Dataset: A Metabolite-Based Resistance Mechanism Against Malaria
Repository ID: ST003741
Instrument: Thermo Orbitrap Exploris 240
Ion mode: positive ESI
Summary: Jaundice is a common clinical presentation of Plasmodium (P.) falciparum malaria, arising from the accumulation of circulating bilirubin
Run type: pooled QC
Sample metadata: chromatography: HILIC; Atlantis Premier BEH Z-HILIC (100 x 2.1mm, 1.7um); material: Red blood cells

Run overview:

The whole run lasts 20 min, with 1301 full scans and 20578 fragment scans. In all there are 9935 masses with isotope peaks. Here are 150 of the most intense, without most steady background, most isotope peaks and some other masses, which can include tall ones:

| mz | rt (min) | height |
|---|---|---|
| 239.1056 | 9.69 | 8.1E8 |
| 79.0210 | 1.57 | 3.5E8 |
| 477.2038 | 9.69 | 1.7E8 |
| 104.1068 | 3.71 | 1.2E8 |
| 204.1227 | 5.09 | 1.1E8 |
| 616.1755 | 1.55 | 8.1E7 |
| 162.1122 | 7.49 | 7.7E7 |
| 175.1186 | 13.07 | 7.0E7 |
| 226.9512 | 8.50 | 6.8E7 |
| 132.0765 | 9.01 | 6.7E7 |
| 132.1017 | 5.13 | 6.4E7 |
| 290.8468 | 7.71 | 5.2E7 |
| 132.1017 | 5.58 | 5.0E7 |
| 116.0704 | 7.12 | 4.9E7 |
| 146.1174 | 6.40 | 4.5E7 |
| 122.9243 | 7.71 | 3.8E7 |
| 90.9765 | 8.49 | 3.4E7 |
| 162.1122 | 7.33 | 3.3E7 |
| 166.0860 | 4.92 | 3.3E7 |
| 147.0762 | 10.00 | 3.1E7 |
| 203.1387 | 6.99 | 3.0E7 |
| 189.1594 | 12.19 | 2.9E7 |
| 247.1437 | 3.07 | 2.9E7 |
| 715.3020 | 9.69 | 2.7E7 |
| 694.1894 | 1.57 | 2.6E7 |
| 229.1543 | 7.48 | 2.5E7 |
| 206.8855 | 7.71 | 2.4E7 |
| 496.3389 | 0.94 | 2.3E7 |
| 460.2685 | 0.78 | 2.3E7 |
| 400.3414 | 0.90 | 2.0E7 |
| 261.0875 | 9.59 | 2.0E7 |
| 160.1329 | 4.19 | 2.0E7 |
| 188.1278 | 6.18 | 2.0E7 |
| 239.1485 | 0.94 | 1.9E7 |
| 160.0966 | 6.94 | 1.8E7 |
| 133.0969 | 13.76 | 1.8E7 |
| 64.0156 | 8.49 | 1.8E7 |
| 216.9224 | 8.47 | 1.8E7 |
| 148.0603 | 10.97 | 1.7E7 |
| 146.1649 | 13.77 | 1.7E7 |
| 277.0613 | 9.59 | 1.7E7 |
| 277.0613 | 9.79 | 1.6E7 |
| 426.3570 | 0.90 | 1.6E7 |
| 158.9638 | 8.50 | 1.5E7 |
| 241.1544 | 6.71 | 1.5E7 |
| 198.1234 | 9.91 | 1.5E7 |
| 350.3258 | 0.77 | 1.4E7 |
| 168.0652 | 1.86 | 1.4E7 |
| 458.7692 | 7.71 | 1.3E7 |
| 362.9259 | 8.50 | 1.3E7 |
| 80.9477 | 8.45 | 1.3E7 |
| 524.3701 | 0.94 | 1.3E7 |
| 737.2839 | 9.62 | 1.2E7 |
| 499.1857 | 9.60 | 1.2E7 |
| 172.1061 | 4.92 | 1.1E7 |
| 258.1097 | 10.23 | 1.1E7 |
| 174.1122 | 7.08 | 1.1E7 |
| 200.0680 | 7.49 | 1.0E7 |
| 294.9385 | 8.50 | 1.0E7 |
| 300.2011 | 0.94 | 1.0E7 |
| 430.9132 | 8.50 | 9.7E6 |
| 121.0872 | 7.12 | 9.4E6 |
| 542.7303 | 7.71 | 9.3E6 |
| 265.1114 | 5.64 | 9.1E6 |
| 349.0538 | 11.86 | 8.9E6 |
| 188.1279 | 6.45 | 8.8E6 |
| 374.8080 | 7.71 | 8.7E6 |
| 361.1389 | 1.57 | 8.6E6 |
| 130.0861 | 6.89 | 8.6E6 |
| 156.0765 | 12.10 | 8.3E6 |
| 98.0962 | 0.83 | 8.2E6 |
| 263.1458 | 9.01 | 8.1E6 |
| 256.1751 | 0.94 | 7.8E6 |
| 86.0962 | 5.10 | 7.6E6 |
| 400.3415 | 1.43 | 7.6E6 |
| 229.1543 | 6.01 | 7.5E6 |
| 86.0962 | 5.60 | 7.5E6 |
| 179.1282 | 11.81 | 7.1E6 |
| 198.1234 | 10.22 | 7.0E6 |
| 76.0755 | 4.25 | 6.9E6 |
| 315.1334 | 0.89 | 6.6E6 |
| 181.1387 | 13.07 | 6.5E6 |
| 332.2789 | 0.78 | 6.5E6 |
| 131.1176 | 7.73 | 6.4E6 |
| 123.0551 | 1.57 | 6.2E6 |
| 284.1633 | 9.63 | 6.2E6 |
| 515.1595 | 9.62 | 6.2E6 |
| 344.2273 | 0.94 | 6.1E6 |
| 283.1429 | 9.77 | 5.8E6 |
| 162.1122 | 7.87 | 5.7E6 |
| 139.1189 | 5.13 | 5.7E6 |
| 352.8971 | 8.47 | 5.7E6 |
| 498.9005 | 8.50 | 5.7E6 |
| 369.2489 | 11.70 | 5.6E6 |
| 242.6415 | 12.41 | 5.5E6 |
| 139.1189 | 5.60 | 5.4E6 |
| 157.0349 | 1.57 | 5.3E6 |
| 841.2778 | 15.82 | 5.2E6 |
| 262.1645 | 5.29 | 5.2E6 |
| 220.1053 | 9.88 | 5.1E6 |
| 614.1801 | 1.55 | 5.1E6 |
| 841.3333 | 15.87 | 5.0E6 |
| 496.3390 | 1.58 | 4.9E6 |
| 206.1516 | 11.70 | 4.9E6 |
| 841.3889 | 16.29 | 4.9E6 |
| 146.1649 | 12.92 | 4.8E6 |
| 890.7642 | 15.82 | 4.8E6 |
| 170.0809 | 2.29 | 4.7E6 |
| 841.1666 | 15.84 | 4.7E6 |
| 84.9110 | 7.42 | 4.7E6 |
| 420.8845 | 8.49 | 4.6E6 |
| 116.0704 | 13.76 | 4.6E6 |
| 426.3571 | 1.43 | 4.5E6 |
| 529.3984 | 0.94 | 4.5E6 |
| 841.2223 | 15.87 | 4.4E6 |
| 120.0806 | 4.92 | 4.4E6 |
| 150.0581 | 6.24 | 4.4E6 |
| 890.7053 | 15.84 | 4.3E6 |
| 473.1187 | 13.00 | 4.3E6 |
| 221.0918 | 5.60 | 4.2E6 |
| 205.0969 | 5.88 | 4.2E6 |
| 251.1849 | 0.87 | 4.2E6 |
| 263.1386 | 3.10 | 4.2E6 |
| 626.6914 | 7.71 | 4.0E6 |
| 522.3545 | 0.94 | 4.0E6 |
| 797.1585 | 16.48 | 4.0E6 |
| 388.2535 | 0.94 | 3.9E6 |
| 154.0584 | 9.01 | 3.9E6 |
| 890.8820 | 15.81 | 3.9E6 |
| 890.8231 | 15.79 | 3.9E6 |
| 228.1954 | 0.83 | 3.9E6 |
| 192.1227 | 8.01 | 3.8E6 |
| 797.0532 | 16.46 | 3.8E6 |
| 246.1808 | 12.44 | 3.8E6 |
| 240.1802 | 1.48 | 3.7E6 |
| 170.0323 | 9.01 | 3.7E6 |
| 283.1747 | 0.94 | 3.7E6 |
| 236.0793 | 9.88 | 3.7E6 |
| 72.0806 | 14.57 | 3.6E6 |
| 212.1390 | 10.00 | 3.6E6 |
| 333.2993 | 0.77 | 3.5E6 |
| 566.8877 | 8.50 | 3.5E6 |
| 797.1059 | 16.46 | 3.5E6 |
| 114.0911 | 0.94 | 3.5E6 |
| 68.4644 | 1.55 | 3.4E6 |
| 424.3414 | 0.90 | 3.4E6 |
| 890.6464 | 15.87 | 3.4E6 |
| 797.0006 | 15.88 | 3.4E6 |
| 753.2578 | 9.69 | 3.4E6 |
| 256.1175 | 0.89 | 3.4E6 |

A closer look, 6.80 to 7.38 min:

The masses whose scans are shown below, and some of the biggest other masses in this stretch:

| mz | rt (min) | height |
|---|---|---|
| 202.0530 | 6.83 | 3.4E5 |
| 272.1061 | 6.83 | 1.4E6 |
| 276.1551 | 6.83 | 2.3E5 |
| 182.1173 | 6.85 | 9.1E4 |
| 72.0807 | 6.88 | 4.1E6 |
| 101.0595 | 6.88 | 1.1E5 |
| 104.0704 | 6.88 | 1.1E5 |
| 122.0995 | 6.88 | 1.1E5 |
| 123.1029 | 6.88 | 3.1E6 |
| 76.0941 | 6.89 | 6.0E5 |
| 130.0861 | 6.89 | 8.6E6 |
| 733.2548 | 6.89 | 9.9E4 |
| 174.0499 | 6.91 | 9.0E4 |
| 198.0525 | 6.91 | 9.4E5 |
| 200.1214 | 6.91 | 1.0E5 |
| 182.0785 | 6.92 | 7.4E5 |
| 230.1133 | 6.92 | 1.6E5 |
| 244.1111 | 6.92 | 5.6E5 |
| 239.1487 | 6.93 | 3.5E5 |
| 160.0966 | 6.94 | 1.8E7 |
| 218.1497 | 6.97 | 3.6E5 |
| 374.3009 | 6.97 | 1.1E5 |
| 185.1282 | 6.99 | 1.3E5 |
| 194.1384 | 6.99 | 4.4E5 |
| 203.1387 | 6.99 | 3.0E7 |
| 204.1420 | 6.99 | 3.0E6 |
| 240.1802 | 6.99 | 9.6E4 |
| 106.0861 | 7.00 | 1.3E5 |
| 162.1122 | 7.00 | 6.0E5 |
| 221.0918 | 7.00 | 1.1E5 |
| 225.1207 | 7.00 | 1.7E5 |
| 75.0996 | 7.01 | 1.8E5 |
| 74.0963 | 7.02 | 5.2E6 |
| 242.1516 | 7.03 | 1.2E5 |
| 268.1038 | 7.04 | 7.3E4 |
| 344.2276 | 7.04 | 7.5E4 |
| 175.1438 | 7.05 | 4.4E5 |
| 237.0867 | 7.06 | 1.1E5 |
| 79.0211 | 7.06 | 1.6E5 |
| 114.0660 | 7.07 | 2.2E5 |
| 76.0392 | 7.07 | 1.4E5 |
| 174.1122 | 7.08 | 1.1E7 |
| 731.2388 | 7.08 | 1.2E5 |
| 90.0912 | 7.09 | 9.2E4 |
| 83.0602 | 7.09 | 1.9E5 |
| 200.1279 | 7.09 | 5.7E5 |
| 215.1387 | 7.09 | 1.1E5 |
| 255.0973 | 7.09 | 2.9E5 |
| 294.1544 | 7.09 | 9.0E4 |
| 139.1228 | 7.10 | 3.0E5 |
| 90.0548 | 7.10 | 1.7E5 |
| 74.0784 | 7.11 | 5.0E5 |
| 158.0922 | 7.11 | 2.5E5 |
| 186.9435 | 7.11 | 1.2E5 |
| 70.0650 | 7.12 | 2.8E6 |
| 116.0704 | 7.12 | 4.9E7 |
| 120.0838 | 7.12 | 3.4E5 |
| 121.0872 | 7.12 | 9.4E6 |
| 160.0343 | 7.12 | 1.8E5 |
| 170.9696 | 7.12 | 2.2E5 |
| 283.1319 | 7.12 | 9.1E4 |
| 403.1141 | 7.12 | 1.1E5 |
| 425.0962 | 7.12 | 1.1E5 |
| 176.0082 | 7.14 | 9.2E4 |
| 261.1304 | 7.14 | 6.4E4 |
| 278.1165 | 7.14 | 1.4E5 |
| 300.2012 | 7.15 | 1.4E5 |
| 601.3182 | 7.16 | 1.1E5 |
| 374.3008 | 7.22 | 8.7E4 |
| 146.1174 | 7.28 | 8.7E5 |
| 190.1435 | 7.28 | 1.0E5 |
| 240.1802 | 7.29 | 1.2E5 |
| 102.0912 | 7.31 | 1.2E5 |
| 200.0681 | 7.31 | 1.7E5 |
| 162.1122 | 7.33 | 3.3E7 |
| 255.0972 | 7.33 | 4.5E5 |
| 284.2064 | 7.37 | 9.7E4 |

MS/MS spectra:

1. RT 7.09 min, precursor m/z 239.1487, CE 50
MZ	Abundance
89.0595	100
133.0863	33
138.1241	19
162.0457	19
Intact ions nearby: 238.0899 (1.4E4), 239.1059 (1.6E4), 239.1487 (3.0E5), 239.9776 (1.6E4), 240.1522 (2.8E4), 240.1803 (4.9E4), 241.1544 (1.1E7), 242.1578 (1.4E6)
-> [M+H]+ of C10H22O6; best candidate, uncertain: pentaethylene glycol, OCCOCCOCCOCCOCCO.
Ranked candidates for C10H22O6 [M+H]+:
59% pentaethylene glycol, OCCOCCOCCOCCOCCO
41% other
Fragment ions:
89.0595 = C4H9O2+
133.0863 = C6H13O3+

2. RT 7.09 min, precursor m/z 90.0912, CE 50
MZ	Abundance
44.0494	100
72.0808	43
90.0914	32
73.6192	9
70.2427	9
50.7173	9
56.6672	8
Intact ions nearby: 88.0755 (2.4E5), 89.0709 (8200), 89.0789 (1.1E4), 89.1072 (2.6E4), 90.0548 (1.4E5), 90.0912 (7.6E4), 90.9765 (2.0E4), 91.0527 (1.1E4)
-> Ion C4H12NO+, likely [M+H]+ of C4H11NO; structure open. Class: Organonitrogen compounds. The spectrum may be mixed.
Ranked candidates for C4H11NO [M+H]+:
27% 2-(ethylamino)ethanol, CCNCCO
25% Dimethylethanolamine, CN(C)CCO
5% 3-(methylamino)propan-1-ol, CNCCCO
43% other
Fragment ions:
44.0494 = C2H6N+ loss of C2H6O
72.0808 = C4H10N+ loss of H2O
90.0914 = C4H12NO+ (precursor)

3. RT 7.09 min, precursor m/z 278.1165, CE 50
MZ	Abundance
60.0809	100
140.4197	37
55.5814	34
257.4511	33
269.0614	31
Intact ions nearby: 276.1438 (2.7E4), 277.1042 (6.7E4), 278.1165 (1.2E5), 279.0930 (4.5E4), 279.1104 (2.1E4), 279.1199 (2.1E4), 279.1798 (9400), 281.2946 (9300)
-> Composition C10H20N3O4S+; not identified further. A better scan would help confirm this. Much of the strong signal is not assigned to this ion.

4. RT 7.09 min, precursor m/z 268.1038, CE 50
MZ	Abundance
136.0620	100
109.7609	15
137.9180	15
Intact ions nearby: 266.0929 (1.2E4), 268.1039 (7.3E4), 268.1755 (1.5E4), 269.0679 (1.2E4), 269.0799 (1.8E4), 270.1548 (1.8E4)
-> Composition C10H14N5O4+; not identified further. A better scan would help confirm this.
Ranked candidates for C10H13N5O4 [M+H]+:
12% 2-(hydroxymethyl)-5-(2-imino-1H-purin-9-yl)oxolane-3,4-diol, N=c1nc2c(c[nH]1)ncn2C1OC(CO)C(O)C1O
4% Adenosine, Nc1ncnc2c1ncn2C1OC(CO)C(O)C1O
4% 2-(6-aminopurin-9-yl)oxane-3,4,5-triol, Nc1ncnc2c1ncn2C1OCC(O)C(O)C1O
80% other
Fragment ions:
136.0620 = C5H6N5+

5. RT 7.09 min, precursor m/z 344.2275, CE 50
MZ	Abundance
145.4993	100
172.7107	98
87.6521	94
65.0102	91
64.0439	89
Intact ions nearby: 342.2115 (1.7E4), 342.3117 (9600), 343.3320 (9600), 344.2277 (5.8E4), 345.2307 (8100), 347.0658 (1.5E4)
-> Best ion formula, uncertain: C14H34NO8+. A better scan would help confirm this. Much of the strong signal is not assigned to this ion.

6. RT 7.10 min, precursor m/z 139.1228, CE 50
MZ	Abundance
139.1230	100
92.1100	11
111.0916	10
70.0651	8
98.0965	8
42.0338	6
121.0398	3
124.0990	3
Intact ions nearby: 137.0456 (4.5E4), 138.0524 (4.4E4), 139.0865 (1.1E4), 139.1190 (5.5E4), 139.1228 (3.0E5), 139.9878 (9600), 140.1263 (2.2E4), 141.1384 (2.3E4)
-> Composition C8H15N2+; not identified further.
Fragment ions:
42.0338 = C2H4N+ loss of C6H11N
70.0651 = C4H8N+ loss of C4H7N
98.0965 = C6H12N+ loss of C2H3N
111.0916 = C6H11N2+ loss of C2H4
139.1230 = C8H15N2+ (precursor)

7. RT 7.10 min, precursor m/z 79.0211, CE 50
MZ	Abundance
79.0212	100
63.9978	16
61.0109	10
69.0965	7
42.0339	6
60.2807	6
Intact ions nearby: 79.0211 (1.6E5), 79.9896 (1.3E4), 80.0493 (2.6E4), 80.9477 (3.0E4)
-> Ion C2H7OS+, likely [M+H]+ of C2H6OS; structure open.
Ranked candidates for C2H6OS [M+H]+:
10% Dimethyl sulfoxide, C[S+](C)[O-]
4% 2-Mercaptoethanol, OCCS
86% other
Fragment ions:
61.0109 = C2H5S+ loss of H2O
79.0212 = C2H7OS+ (precursor)

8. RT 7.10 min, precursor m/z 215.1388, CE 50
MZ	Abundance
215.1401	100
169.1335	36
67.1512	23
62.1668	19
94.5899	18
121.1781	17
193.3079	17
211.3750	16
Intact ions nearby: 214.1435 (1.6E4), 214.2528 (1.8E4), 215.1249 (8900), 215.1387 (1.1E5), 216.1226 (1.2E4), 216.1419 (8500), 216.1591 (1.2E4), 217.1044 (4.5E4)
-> Composition C10H19N2O3+; not identified further. A better scan would help confirm this.

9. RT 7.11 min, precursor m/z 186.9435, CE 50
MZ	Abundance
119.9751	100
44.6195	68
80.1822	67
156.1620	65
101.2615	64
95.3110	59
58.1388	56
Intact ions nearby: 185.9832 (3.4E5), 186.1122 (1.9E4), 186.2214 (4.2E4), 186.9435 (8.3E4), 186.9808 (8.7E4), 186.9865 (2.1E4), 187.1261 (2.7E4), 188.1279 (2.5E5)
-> Reads as inorganic or metal-containing ion. A better scan would help confirm this. The spectrum may be mixed.

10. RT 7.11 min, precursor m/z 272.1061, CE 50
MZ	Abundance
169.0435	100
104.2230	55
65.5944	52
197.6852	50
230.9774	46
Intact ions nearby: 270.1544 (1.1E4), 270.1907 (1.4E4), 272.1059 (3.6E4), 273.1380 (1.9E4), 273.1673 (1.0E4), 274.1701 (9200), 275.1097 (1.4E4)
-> Composition C11H18N3O3S+; not identified further. A better scan would help confirm this. Much of the strong signal is not assigned to this ion.

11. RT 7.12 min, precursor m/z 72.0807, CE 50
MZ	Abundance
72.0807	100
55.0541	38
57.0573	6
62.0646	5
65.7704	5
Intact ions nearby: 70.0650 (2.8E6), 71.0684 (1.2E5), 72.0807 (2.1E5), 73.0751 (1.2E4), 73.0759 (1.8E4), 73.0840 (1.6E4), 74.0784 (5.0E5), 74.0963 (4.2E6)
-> Composition C4H10N+; not identified further.
Fragment ions:
55.0541 = C4H7+ loss of NH3
72.0807 = C4H10N+ (precursor)

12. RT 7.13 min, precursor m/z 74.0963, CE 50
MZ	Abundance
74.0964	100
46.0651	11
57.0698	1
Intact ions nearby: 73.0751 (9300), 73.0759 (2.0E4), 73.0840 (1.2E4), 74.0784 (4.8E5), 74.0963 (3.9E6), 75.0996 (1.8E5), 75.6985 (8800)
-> Composition C4H12N+; not identified further. Class: Organonitrogen compounds.
Fragment ions:
46.0651 = C2H8N+ loss of C2H4
57.0698 = C4H9+ loss of NH3
74.0964 = C4H12N+ (precursor)

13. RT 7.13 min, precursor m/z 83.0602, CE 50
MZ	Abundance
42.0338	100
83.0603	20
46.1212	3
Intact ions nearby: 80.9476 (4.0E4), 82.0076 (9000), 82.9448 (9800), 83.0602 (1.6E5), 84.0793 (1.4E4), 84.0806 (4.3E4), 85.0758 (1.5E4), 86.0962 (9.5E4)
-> Composition C4H7N2+; not identified further. A better scan would help confirm this.
Fragment ions:
42.0338 = C2H4N+ loss of C2H3N
83.0603 = C4H7N2+ (precursor)

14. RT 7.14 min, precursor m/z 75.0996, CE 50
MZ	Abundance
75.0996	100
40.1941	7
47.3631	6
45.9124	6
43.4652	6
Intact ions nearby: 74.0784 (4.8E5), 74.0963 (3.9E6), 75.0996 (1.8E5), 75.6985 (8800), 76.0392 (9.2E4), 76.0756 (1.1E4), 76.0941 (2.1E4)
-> Composition C4H12N+; not identified further. The selected precursor is its M+1 isotope peak.

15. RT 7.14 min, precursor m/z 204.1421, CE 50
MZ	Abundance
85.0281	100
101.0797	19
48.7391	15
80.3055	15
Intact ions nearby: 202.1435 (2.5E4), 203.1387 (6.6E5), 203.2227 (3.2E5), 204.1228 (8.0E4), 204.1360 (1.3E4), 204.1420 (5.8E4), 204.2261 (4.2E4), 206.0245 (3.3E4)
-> [M+H]+ of C9H18N2O3; best candidate, uncertain: N-Acetylisoputreanine, CC(=O)NCCCNCCCC(=O)O. Class: Carboxylic acids and derivatives. The selected precursor is its M+1 isotope peak. The spectrum may be mixed.

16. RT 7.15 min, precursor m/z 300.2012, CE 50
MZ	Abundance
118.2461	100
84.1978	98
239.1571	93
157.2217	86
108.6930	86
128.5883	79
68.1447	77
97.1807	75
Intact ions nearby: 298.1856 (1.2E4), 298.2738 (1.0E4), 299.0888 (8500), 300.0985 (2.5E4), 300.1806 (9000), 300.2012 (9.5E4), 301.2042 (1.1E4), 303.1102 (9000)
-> Best ion formula, uncertain: C12H30NO7+. This ion alone may not settle the call. Much of the strong signal is not assigned to this ion.

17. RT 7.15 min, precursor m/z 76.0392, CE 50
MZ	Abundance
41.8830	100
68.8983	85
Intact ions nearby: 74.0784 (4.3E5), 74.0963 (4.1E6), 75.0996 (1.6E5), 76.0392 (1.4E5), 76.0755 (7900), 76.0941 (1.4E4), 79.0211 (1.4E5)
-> Best ion formula, uncertain: C2H6NO2+. A better scan would help confirm this. Much of the strong signal is not assigned to this ion.

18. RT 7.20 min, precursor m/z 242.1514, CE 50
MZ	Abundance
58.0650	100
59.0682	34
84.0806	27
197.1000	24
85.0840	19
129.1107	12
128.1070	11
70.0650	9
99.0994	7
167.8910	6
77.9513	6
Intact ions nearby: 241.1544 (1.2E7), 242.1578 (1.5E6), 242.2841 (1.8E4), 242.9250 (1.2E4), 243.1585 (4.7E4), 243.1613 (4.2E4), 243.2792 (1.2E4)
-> Small ions: 128.1070 C7H14NO+, 84.0806 C5H10N+, 70.0650 C4H8N+, 58.0650 C3H8N+. The spectrum may be mixed.

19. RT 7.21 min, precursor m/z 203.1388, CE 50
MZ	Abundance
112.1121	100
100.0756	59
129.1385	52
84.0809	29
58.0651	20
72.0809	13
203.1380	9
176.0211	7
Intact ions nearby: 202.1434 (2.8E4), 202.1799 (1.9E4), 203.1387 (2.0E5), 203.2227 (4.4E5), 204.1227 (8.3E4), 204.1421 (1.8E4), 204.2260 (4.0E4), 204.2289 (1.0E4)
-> [M+H]+ of C9H18N2O3; best candidate, uncertain: N-Acetylisoputreanine, CC(=O)NCCCNCCCC(=O)O. Class: Carboxylic acids and derivatives. The spectrum may be mixed.
Ranked candidates for C9H18N2O3 [M+H]+:
56% N-Acetylisoputreanine, CC(=O)NCCCNCCCC(=O)O
44% other
Fragment ions:
58.0651 = C3H8N+
72.0809 = C4H10N+
84.0809 = C5H10N+
100.0756 = C5H10NO+
112.1121 = C7H14N+ loss of C2H5NO3
129.1385 = C7H17N2+ loss of C2H2O3
203.1380 = C9H19N2O3+ (precursor)

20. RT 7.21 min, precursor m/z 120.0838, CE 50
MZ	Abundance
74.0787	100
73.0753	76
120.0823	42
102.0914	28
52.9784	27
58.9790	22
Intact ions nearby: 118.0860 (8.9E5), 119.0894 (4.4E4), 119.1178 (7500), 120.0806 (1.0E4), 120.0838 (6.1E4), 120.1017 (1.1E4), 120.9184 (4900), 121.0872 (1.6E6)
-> Precursor loses CH2O2 to 74.0787.

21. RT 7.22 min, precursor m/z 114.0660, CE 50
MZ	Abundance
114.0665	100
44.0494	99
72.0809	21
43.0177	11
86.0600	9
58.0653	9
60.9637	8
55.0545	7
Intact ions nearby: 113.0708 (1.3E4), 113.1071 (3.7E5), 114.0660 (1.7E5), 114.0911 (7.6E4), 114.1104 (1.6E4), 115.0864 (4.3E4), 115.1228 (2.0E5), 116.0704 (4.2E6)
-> Likely Creatinine, CN1CC(=O)NC1=N (C4H7N3O, [M+H]+). Class: Carboxylic acids and derivatives.
Ranked candidates for C4H7N3O [M+H]+:
86% Creatinine, CN1CC(=O)NC1=N
14% other
Fragment ions:
43.0177 = C2H3O+ loss of C2H5N3
44.0494 = C2H6N+ loss of C2H2N2O
58.0653 = C3H8N+ loss of CN2O
114.0665 = C4H8N3O+ (precursor)

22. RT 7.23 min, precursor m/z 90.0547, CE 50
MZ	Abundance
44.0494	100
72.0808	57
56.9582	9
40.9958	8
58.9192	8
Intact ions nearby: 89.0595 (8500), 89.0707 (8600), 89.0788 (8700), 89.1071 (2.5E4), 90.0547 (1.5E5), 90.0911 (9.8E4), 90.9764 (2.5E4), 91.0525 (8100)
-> Ion C3H8NO2+, likely [M+H]+ of C3H7NO2; structure open.
Ranked candidates for C3H7NO2 [M+H]+:
34% beta-Alanine, NCCC(=O)O
3% Sarcosine, CNCC(=O)O
63% other
Fragment ions:
44.0494 = C2H6N+ loss of CH2O2

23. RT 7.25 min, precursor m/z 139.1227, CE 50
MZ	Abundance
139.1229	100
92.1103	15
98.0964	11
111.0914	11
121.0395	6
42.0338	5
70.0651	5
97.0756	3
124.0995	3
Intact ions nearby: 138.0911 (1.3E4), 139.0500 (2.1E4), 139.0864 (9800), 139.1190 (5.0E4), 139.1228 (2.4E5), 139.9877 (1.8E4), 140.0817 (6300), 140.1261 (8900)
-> Composition C8H15N2+; not identified further.
Fragment ions:
42.0338 = C2H4N+ loss of C6H11N
70.0651 = C4H8N+ loss of C4H7N
97.0756 = C5H9N2+ loss of C3H6
98.0964 = C6H12N+ loss of C2H3N
111.0914 = C6H11N2+ loss of C2H4
139.1229 = C8H15N2+ (precursor)

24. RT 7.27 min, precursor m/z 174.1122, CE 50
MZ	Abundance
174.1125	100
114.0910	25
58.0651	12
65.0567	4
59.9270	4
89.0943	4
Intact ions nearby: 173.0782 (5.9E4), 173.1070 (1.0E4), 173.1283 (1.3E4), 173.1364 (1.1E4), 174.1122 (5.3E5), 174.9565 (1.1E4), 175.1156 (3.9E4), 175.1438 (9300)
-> Ion C8H16NO3+, likely [M+H]+ of C8H15NO3; structure open.
Ranked candidates for C8H15NO3 [M+H]+:
34% 6-Acetamidohexanoic acid, CC(=O)NCCCCCC(=O)O
66% other
Fragment ions:
58.0651 = C3H8N+
114.0910 = C6H12NO+ loss of C2H4O2
174.1125 = C8H16NO3+ (precursor)

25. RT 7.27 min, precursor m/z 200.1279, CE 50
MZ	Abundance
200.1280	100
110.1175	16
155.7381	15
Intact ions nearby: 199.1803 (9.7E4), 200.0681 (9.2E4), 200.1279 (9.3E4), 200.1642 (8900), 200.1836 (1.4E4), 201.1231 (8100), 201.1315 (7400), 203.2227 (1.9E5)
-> Composition C10H18NO3+; not identified further. A better scan would help confirm this. The spectrum may be mixed.

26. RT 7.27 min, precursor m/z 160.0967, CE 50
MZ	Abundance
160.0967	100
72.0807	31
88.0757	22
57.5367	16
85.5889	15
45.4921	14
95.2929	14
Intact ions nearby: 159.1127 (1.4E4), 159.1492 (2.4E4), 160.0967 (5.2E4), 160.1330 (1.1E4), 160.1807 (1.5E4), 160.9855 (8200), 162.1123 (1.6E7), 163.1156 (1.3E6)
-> Composition C7H14NO3+; not identified further.

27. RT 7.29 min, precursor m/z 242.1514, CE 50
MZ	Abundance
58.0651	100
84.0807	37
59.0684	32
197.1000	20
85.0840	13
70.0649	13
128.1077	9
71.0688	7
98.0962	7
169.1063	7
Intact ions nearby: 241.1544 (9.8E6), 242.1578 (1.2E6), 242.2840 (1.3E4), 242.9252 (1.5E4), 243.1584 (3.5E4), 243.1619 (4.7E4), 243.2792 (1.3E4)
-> Small ions: 98.0962 C6H12N+, 84.0807 C5H10N+, 70.0649 C4H8N+, 58.0651 C3H8N+. The spectrum may be mixed.

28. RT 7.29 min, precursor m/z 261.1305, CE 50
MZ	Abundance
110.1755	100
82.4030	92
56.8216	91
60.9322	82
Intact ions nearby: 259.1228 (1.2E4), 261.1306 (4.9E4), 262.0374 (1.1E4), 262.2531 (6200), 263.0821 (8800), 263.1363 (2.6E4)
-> Composition C10H22NaO6+; not identified further. This ion alone may not settle the call. Much of the strong signal is not assigned to this ion.

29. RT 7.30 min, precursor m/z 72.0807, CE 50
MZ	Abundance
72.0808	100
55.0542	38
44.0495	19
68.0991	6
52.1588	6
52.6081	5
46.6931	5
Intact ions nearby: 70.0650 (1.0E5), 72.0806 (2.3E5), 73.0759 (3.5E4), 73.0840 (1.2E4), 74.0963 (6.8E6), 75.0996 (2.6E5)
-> Ion C4H10N+, likely [M+H]+ of C4H9N; structure open.
Ranked candidates for C4H9N [M+H]+:
18% Pyrrolidine, C1CCNC1
4% N-methylprop-1-en-2-amine, C=C(C)NC
4% but-1-en-2-amine, C=C(N)CC
74% other
Fragment ions:
44.0495 = C2H6N+ loss of C2H4
55.0542 = C4H7+ loss of NH3
72.0808 = C4H10N+ (precursor)

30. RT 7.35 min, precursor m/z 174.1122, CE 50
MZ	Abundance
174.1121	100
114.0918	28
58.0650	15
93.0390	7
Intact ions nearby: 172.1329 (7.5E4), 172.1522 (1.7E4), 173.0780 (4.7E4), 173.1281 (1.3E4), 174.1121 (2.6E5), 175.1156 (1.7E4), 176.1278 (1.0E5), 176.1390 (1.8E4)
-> Ion C8H16NO3+, likely [M+H]+ of C8H15NO3; structure open.
Fragment ions:
58.0650 = C3H8N+
114.0918 = C6H12NO+ loss of C2H4O2
174.1121 = C8H16NO3+ (precursor)

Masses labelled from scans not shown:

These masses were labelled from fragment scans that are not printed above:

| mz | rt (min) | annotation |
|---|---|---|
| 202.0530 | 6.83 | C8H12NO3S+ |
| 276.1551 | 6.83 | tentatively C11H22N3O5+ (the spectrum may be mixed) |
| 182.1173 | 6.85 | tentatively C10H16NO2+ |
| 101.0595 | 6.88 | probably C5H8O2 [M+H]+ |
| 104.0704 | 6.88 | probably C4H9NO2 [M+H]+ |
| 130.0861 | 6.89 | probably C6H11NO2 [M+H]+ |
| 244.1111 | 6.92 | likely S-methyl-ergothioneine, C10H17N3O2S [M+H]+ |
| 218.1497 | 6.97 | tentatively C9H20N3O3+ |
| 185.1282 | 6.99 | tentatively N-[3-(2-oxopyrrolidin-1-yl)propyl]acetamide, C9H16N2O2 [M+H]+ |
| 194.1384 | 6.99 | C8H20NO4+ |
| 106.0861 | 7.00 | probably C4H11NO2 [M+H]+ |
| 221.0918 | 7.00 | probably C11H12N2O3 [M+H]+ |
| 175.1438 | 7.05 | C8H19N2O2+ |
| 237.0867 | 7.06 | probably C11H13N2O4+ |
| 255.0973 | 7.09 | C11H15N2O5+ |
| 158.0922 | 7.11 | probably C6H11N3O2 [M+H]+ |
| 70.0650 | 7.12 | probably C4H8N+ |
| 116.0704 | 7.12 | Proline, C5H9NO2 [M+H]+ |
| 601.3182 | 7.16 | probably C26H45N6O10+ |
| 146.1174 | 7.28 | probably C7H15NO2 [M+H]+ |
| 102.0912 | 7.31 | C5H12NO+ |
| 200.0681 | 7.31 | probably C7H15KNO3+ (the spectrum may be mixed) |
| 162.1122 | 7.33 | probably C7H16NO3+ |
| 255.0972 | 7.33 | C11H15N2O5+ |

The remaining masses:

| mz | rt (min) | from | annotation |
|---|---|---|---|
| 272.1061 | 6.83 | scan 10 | probably C11H18N3O3S+ (the spectrum may be mixed) |
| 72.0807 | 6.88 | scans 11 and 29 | probably C4H9N [M+H]+ |
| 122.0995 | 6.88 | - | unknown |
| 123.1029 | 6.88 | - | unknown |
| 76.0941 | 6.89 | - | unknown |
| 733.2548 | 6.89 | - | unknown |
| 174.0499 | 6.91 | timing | probably [M+2Na-H]+ of the molecule that gives 130.0861 (C6H11NO2) |
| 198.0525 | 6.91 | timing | probably [M+K]+ of the molecule that gives 160.0966 (C7H13NO3) |
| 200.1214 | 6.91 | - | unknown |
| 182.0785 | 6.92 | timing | probably [M+Na]+ of the molecule that gives 160.0966 (C7H13NO3) |
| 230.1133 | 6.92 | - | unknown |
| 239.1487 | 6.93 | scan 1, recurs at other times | tentatively pentaethylene glycol, C10H22O6 [M+H]+, usually a lab contaminant (perhaps background, or a peak's tail) |
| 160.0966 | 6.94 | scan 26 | probably C7H14NO3+, which with 182.0785 and 198.0525 fits [M+H]+ of C7H13NO3 |
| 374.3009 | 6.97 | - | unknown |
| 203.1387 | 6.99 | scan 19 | tentatively N-Acetylisoputreanine, C9H18N2O3 [M+H]+ (the spectrum may be mixed) |
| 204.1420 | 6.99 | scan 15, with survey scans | probably an isotope peak of 203.1387 |
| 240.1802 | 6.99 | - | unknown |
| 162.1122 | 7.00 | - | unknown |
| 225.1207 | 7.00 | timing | probably [M+Na]+ of the molecule that gives 203.1387 (tentatively N-Acetylisoputreanine) |
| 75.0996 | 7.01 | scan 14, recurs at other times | perhaps an isotope peak of C4H12N+ (perhaps background, or a peak's tail) |
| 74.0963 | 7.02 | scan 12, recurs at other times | C4H12N+ (perhaps background, or a peak's tail) |
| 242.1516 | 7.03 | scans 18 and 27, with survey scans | probably an isotope peak of 241.1544 |
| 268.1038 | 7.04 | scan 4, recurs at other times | probably C10H14N5O4+ (perhaps background, or a peak's tail) |
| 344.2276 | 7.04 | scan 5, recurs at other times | tentatively C14H34NO8+ (the spectrum may be mixed) (perhaps background, or a peak's tail) |
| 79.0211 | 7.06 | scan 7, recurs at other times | probably C2H6OS [M+H]+ (perhaps background, or a peak's tail) |
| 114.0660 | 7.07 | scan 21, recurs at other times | likely Creatinine, C4H7N3O [M+H]+ (perhaps background, or a peak's tail) |
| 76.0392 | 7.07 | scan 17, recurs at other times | tentatively C2H6NO2+ (the spectrum may be mixed) (perhaps background, or a peak's tail) |
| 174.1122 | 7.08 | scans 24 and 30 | probably C8H15NO3 [M+H]+ |
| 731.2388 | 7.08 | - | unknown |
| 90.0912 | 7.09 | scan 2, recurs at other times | probably C4H11NO [M+H]+ (the spectrum may be mixed) (perhaps background, or a peak's tail) |
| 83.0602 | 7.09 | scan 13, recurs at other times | probably C4H7N2+ (perhaps background, or a peak's tail) |
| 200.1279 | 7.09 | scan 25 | probably C10H18NO3+ (the spectrum may be mixed) |
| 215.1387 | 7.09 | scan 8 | probably C10H19N2O3+ |
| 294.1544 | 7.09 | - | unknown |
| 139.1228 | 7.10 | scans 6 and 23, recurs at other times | C8H15N2+ (perhaps background, or a peak's tail) |
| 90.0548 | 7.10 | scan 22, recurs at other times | probably C3H7NO2 [M+H]+ (perhaps background, or a peak's tail) |
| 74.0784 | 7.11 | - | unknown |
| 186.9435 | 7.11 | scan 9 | probably an inorganic or metal-containing ion |
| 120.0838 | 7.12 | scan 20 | unknown |
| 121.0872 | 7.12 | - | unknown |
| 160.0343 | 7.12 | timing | probably [M+2Na-H]+ of the molecule that gives 116.0704 (Proline) |
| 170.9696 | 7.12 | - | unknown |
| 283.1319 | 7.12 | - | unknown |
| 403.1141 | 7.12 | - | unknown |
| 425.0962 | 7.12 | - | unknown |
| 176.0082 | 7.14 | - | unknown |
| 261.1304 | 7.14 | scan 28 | probably C10H22NaO6+ (the spectrum may be mixed) |
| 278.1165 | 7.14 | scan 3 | probably C10H20N3O4S+ (the spectrum may be mixed) |
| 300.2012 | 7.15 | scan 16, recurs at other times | tentatively C12H30NO7+ (the spectrum may be mixed) (perhaps background, or a peak's tail) |
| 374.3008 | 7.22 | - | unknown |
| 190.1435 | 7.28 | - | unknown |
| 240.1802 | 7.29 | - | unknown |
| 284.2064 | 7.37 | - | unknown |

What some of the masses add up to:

- At 6.89 min, 2 masses probably come from one molecule, C6H11NO2: 130.0861 [M+H]+ and 174.0499 [M+2Na-H]+.
- At 6.94 min, 3 masses probably come from one molecule, C7H13NO3: 160.0966 [M+H]+, 182.0785 [M+Na]+ and 198.0525 [M+K]+.
- At 6.99 min, 2 masses probably come from one molecule, tentatively N-Acetylisoputreanine (C9H18N2O3): 203.1387 [M+H]+ and 225.1207 [M+Na]+.
- At 7.12 min, 2 masses probably come from one molecule, Proline (C5H9NO2): 116.0704 [M+H]+ and 160.0343 [M+2Na-H]+.